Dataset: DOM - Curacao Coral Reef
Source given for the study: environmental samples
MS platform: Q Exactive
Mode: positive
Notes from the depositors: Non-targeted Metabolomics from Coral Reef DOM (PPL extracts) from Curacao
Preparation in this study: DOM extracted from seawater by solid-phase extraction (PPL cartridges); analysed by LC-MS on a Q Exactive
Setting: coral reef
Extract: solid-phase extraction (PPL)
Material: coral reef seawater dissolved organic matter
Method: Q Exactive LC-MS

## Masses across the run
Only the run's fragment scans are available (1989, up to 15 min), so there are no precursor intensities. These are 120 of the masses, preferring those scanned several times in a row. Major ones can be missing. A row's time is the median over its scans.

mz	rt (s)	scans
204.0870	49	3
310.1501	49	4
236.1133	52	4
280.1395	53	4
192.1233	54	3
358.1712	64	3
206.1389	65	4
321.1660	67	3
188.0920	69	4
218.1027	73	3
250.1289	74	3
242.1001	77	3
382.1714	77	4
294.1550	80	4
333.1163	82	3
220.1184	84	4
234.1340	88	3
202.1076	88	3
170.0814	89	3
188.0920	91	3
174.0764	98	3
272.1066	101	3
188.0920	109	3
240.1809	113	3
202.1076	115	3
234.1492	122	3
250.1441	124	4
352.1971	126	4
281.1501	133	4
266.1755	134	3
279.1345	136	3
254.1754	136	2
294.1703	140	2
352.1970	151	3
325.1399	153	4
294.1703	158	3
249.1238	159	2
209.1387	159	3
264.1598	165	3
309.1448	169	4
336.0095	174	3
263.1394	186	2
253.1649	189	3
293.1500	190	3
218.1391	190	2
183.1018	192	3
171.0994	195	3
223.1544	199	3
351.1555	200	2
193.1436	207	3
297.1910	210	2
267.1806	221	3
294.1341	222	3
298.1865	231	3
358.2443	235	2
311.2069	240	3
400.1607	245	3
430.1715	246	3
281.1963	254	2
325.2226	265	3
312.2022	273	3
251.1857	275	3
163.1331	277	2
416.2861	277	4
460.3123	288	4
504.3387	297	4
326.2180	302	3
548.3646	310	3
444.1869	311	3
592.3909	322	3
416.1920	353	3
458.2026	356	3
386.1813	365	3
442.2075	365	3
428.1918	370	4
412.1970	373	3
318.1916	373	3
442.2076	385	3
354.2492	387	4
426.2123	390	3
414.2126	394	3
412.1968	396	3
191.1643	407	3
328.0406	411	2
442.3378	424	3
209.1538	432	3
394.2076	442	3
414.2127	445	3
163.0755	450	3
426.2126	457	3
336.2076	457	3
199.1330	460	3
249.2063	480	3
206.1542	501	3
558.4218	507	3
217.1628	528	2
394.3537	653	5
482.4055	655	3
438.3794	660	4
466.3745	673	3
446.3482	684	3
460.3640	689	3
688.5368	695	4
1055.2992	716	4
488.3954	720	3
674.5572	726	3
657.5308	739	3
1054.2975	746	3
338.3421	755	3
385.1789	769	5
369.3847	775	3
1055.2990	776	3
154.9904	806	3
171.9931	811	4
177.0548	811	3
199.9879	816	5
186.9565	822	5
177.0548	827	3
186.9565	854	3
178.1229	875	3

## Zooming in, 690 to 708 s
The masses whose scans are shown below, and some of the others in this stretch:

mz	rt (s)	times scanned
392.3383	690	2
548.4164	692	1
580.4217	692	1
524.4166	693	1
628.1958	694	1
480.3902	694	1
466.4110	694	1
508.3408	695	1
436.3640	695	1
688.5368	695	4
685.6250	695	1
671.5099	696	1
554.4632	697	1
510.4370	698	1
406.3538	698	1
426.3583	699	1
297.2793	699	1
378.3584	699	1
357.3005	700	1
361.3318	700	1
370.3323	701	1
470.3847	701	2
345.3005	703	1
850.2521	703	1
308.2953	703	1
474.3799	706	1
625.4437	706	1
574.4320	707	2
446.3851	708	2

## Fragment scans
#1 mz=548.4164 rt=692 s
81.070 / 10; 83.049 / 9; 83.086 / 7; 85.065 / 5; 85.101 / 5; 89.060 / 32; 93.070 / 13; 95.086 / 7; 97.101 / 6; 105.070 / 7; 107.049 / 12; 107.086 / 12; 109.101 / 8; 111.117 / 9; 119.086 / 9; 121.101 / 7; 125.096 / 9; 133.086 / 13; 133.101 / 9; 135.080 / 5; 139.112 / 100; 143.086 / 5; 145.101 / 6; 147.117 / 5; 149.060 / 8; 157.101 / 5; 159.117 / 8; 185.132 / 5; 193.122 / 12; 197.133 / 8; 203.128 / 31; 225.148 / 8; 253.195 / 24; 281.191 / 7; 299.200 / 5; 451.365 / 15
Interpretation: Tentative composition C29H58NO8+. Another ion of the same compound would help confirm this.
Peak formulas, by exact mass:
81.070 C6H9+
83.049 C5H7O+
83.086 C6H11+
85.065 C5H9O+
85.101 C6H13+
93.070 C7H9+
95.086 C7H11+
97.101 C7H13+
105.070 C8H9+
107.049 C7H7O+
107.086 C8H11+
109.101 C8H13+
111.117 C8H15+
119.086 C9H11+
121.101 C9H13+
125.096 C8H13O+
133.101 C10H13+
135.080 C9H11O+
139.112 C9H15O+
143.086 C11H11+
145.101 C11H13+
147.117 C11H15+
149.060 C9H9O2+
157.101 C12H13+
159.117 C12H15+
185.132 C14H17+
193.122 C12H17O2+
197.133 C15H17+
203.128 C10H19O4+
225.148 C13H21O3+
253.195 C19H25+
281.191 C20H25O+
299.200 C20H27O2+
451.365 C24H51O7+ (loss of C5H7NO)

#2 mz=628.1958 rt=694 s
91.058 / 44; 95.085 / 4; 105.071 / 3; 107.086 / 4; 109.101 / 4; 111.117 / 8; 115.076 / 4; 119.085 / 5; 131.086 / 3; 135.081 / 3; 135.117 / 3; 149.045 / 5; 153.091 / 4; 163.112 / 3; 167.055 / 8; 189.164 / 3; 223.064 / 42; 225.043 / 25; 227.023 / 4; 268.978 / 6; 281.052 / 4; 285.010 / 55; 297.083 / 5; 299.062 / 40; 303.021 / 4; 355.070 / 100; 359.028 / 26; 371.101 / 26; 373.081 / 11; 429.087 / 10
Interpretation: Reads as siloxane background ion.

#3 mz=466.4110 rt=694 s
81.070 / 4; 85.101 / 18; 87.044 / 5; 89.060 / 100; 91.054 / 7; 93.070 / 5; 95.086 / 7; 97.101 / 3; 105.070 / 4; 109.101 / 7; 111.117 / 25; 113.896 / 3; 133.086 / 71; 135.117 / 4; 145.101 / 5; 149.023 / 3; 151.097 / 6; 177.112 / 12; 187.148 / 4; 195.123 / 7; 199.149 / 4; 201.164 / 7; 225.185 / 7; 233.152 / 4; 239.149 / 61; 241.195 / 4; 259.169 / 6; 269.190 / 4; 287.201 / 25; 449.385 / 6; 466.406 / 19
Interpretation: Tentatively CCCCCCCCCCCCCCCOCCOCCOCCOCCOCCO or a related isomer (C25H52O6, [M+NH4]+).
Peak formulas, by exact mass:
81.070 C6H9+
85.101 C6H13+
87.044 C4H7O2+
91.054 C7H7+
93.070 C7H9+
95.086 C7H11+
109.101 C8H13+
111.117 C8H15+
145.101 C11H13+
151.097 C6H15O4+
195.123 C8H19O5+
201.164 C15H21+
225.185 C14H25O2+
239.149 C10H23O6+
241.195 C18H25+
449.385 C25H53O6+ (loss of NH3)
466.406 C25H56NO6+ precursor
Possible structures for C25H52O6 [M+NH4]+ (probability):
CCCCCCCCCCCCCCCOCCOCCOCCOCCOCCO 0.34
something else 0.66

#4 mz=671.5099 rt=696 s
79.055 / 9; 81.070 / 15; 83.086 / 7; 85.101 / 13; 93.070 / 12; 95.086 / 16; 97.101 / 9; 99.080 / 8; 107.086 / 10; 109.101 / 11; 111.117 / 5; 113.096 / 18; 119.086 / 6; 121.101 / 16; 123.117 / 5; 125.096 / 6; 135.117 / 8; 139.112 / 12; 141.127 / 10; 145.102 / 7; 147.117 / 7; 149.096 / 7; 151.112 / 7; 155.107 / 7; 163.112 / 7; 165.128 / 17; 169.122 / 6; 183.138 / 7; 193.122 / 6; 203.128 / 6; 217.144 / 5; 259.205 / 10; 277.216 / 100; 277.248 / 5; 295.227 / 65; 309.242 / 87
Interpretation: Formula candidates: C38H71O9+ 0.85. The first would be C38H70O9 as [M+H]+. Under C38H71O9+: fragment formulas: 309.242 C19H33O3+, 295.227 C18H31O3+, 277.216 C18H29O2+, 259.205 C18H27O+, 217.144 C11H21O4+, 203.128 C10H19O4+, 193.122 C12H17O2+, 183.138 C11H19O2+, 169.122 C10H17O2+, 165.128 C11H17O+, 163.112 C11H15O+, 155.107 C9H15O2+, 151.112 C10H15O+, 149.096 C10H13O+, 147.117 C11H15+, 145.102 C11H13+, 141.127 C9H17O+, 139.112 C9H15O+, 135.117 C10H15+, 125.096 C8H13O+, 123.117 C9H15+, 121.101 C9H13+, 119.086 C9H11+, 113.096 C7H13O+, 111.117 C8H15+, 109.101 C8H13+, 107.086 C8H11+, 99.080 C6H11O+, 97.101 C7H13+, 95.086 C7H11+, 93.070 C7H9+, 85.101 C6H13+, 83.086 C6H11+, 81.070 C6H9+, 79.055 C6H7+. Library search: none.

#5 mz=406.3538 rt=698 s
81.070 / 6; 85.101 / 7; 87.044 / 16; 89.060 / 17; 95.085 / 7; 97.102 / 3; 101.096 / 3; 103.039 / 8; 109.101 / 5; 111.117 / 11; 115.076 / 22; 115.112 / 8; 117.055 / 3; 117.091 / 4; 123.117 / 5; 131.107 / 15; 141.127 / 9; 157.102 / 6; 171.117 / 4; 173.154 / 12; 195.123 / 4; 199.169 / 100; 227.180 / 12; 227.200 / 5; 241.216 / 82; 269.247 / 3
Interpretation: Low-mass fragments fit 141.127 C9H17O+, 131.107 C7H15O2+, 115.112 C7H15O+, 115.076 C6H11O2+, 111.117 C8H15+, 109.101 C8H13+, 103.039 C4H7O3+, 95.085 C7H11+, 89.060 C4H9O2+, 87.044 C4H7O2+, 85.101 C6H13+, 81.070 C6H9+. Often a marker: 89.060 (polyethylene glycol unit); isomers are possible. Formula candidates: C22H48NO5+ 0.31. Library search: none.

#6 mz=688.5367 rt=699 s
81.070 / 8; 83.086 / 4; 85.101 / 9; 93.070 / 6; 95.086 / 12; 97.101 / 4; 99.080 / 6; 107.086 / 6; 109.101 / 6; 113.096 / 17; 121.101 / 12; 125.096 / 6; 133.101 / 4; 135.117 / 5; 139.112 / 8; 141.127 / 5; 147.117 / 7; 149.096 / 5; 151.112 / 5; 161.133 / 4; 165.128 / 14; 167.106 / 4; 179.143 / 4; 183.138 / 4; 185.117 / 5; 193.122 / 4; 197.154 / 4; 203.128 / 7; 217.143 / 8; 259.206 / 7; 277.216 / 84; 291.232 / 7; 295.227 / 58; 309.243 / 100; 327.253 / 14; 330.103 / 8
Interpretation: Likely formula C38H70O9 ([M+NH4]+, ion C38H74NO9+). This scan alone may not settle the call.
Peak formulas, by exact mass:
81.070 C6H9+
83.086 C6H11+
85.101 C6H13+
93.070 C7H9+
95.086 C7H11+
97.101 C7H13+
99.080 C6H11O+
107.086 C8H11+
109.101 C8H13+
113.096 C7H13O+
121.101 C9H13+
125.096 C8H13O+
133.101 C10H13+
135.117 C10H15+
139.112 C9H15O+
141.127 C9H17O+
147.117 C11H15+
149.096 C10H13O+
151.112 C10H15O+
161.133 C12H17+
165.128 C11H17O+
183.138 C11H19O2+
185.117 C10H17O3+
193.122 C12H17O2+
197.154 C12H21O2+
203.128 C10H19O4+
217.143 C11H21O4+
259.206 C18H27O+
277.216 C18H29O2+
291.232 C19H31O2+
295.227 C18H31O3+
309.243 C19H33O3+
327.253 C19H35O4+
Possible structures for C38H70O9 [M+NH4]+ (probability):
CCCCCCCCOCCOCCOCCOCCOCCOCCOCCOCCOc1ccc(CCCCCCCC)cc1 0.06
CC(C)(C)CC(C)(C)c1ccc(OCCOCCOCCOCCOCCOCCOCCOCCO)c(C(C)(C)CC(C)(C)C)c1 (in silico) 0.04
something else 0.90

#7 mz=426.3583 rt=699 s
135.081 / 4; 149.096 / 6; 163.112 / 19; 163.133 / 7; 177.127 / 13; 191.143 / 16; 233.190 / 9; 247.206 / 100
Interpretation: The ion is C25H48NO4+. This scan alone may not settle the call. Much of the strong signal is not assigned to this ion.

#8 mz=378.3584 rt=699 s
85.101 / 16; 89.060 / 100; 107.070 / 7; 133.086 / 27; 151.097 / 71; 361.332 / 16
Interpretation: Tentatively 2-[2-(2-pentadecoxyethoxy)ethoxy]ethanol, CCCCCCCCCCCCCCCOCCOCCOCCO or a related isomer (C21H44O4, [M+NH4]+).
Peak formulas, by exact mass:
85.101 C6H13+
107.070 C4H11O3+
151.097 C6H15O4+
361.332 C21H45O4+ (loss of NH3)

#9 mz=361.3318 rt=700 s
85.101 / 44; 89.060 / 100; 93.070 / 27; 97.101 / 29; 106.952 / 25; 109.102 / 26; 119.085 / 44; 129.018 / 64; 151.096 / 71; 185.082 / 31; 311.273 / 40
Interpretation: Comes out with scan 8, and the two masses fit one molecule, C21H44O4, as [M+NH4]+ there and [M+H]+ here. Tentatively 2-[2-(2-pentadecoxyethoxy)ethoxy]ethanol, CCCCCCCCCCCCCCCOCCOCCOCCO or a related isomer (C21H44O4, [M+H]+).
Peak formulas, by exact mass:
85.101 C6H13+
93.070 C7H9+
97.101 C7H13+
109.102 C8H13+
119.085 C9H11+
151.096 C6H15O4+
Possible structures for C21H44O4 [M+H]+ (probability):
2-[2-(2-pentadecoxyethoxy)ethoxy]ethanol, CCCCCCCCCCCCCCCOCCOCCOCCO 0.43
something else 0.57

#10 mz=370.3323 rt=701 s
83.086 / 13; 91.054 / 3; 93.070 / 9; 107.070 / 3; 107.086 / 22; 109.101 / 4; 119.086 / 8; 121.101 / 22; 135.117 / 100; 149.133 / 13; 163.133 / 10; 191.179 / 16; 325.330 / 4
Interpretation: Tentative composition C22H44NO3+.
Peak formulas, by exact mass:
83.086 C6H11+
93.070 C7H9+
107.086 C8H11+
119.086 C9H11+
121.101 C9H13+
135.117 C10H15+
149.133 C11H17+
163.133 C8H19O3+
191.179 C14H23+

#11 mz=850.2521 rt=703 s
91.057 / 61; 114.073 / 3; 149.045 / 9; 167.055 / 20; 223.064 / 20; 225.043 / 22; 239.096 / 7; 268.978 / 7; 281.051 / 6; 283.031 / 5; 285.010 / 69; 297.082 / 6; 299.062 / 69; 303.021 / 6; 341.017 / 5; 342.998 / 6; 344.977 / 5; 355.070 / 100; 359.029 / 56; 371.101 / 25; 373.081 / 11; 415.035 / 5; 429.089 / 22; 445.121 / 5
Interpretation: Reads as siloxane background ion.

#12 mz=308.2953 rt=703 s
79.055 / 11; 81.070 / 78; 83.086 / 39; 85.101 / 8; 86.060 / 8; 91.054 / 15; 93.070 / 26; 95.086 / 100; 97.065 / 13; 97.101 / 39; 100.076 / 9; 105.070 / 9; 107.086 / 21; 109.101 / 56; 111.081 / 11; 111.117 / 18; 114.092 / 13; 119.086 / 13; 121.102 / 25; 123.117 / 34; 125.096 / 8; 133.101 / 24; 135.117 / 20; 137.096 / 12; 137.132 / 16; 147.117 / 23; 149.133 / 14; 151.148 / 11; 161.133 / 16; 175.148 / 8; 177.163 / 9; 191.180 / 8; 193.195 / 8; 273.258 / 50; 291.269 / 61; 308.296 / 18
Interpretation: Tentatively the lipid FA 20:2 amide (C20H37NO, [M+H]+).
Peak formulas, by exact mass:
79.055 C6H7+
81.070 C6H9+
83.086 C6H11+
85.101 C6H13+
86.060 C4H8NO+
91.054 C7H7+
93.070 C7H9+
95.086 C7H11+
97.065 C6H9O+
97.101 C7H13+
100.076 C5H10NO+
105.070 C8H9+
107.086 C8H11+
109.101 C8H13+
111.081 C7H11O+
111.117 C8H15+
114.092 C6H12NO+
119.086 C9H11+
121.102 C9H13+
123.117 C9H15+
125.096 C8H13O+
133.101 C10H13+
135.117 C10H15+
137.096 C9H13O+
137.132 C10H17+
147.117 C11H15+
149.133 C11H17+
151.148 C11H19+
161.133 C12H17+
177.163 C13H21+
191.180 C14H23+
193.195 C14H25+
273.258 C20H33+ (loss of H2O + NH3)
291.269 C20H35O+ (loss of NH3)
308.296 C20H38NO+ precursor

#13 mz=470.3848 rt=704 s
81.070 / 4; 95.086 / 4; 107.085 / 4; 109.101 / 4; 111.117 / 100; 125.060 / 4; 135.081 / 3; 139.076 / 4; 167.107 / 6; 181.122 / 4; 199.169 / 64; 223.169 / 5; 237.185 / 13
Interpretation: The ion is C27H52NO5+.
Peak formulas, by exact mass:
81.070 C6H9+
95.086 C7H11+
109.101 C8H13+
111.117 C8H15+
125.060 C7H9O2+
167.107 C10H15O2+
181.122 C11H17O2+
199.169 C12H23O2+
223.169 C14H23O2+
237.185 C15H25O2+

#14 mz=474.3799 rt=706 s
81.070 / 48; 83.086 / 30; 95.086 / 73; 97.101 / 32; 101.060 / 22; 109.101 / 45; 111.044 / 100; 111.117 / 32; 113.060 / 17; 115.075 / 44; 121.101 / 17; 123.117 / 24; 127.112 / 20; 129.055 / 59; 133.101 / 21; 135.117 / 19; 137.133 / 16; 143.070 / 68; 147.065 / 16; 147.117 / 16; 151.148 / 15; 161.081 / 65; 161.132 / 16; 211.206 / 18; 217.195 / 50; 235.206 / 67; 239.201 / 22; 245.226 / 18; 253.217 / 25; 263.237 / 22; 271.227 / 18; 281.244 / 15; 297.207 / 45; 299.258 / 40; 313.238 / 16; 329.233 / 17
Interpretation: Likely formula C26H48O6 ([M+NH4]+, ion C26H52NO6+). This scan alone may not settle the call.
Peak formulas, by exact mass:
81.070 C6H9+
83.086 C6H11+
95.086 C7H11+
97.101 C7H13+
101.060 C5H9O2+
109.101 C8H13+
111.044 C6H7O2+
111.117 C8H15+
113.060 C6H9O2+
115.075 C6H11O2+
121.101 C9H13+
123.117 C9H15+
127.112 C8H15O+
129.055 C6H9O3+
133.101 C10H13+
135.117 C10H15+
137.133 C10H17+
143.070 C7H11O3+
147.065 C6H11O4+
147.117 C11H15+
151.148 C11H19+
161.081 C7H13O4+
161.132 C12H17+
211.206 C14H27O+
217.195 C16H25+
235.206 C16H27O+
239.201 C15H27O2+
245.226 C18H29+
253.217 C16H29O2+
271.227 C16H31O3+
299.258 C18H35O3+
313.238 C18H33O4+
329.233 C18H33O5+

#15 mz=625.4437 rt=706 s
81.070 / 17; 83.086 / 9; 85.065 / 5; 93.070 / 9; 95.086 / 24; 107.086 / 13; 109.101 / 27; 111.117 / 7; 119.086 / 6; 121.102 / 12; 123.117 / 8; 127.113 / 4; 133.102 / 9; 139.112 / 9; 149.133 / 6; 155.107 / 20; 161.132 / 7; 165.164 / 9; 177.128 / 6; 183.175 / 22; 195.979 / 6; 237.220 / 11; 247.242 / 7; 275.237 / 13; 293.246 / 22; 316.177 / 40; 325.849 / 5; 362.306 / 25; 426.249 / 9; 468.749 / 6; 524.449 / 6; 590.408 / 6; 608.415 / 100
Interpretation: Likely formula C34H57NO8 ([M+NH4]+, ion C34H61N2O8+).
Peak formulas, by exact mass:
81.070 C6H9+
83.086 C6H11+
85.065 C5H9O+
93.070 C7H9+
95.086 C7H11+
107.086 C8H11+
109.101 C8H13+
111.117 C8H15+
119.086 C9H11+
121.102 C9H13+
123.117 C9H15+
127.113 C8H15O+
133.102 C10H13+
139.112 C9H15O+
149.133 C11H17+
155.107 C9H15O2+
161.132 C12H17+
165.164 C12H21+
177.128 C12H17O+
183.175 C12H23O+
247.242 C18H31+
275.237 C19H31O+
316.177 C15H26NO6+
362.306 C23H40NO2+
426.249 C22H36NO7+
608.415 C34H58NO8+ (loss of NH3)

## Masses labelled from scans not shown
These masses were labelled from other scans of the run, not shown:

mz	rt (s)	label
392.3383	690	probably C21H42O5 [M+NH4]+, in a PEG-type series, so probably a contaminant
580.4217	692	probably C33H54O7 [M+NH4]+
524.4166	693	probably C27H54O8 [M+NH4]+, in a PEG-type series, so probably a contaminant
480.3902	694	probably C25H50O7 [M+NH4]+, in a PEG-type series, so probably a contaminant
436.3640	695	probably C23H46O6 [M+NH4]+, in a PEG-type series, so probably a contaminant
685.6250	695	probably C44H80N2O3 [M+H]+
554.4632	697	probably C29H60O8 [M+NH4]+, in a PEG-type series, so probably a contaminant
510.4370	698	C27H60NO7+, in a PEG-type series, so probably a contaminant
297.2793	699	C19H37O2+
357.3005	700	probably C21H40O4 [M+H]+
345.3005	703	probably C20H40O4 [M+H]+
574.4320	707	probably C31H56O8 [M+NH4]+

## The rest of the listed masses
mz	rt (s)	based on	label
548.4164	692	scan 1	tentatively C29H58NO8+
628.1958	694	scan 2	probably a siloxane background ion
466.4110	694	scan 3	tentatively CCCCCCCCCCCCCCCOCCOCCOCCOCCOCCO or an isomer, C25H52O6 [M+NH4]+, usually a lab contaminant
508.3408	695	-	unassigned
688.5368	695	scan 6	probably C38H70O9 [M+NH4]+
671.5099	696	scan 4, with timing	probably [M+H]+ of the molecule that gives 688.5368 (C38H70O9)
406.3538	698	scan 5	unassigned
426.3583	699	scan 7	probably C25H48NO4+ (the spectrum may be mixed)
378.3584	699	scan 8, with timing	probably [M+NH4]+ of the molecule that gives 361.3318 (tentatively 2-[2-(2-pentadecoxyethoxy)ethoxy]ethanol or an isomer), usually a lab contaminant
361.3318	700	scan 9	tentatively 2-[2-(2-pentadecoxyethoxy)ethoxy]ethanol or an isomer, C21H44O4 [M+H]+, usually a lab contaminant
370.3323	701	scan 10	tentatively C22H44NO3+
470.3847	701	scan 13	C27H52NO5+
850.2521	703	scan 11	probably a siloxane background ion
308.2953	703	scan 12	tentatively FA 20:2 amide, C20H37NO [M+H]+
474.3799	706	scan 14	probably C26H48O6 [M+NH4]+
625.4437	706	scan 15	probably C34H57NO8 [M+NH4]+
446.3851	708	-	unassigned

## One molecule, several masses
- At 695 s, 2 masses probably come from one molecule, C38H70O9: 688.5368 [M+NH4]+ and 671.5099 [M+H]+.
- At 700 s, 2 masses probably come from one molecule, tentatively 2-[2-(2-pentadecoxyethoxy)ethoxy]ethanol or an isomer (C21H44O4), usually a lab contaminant: 361.3318 [M+H]+ and 378.3584 [M+NH4]+.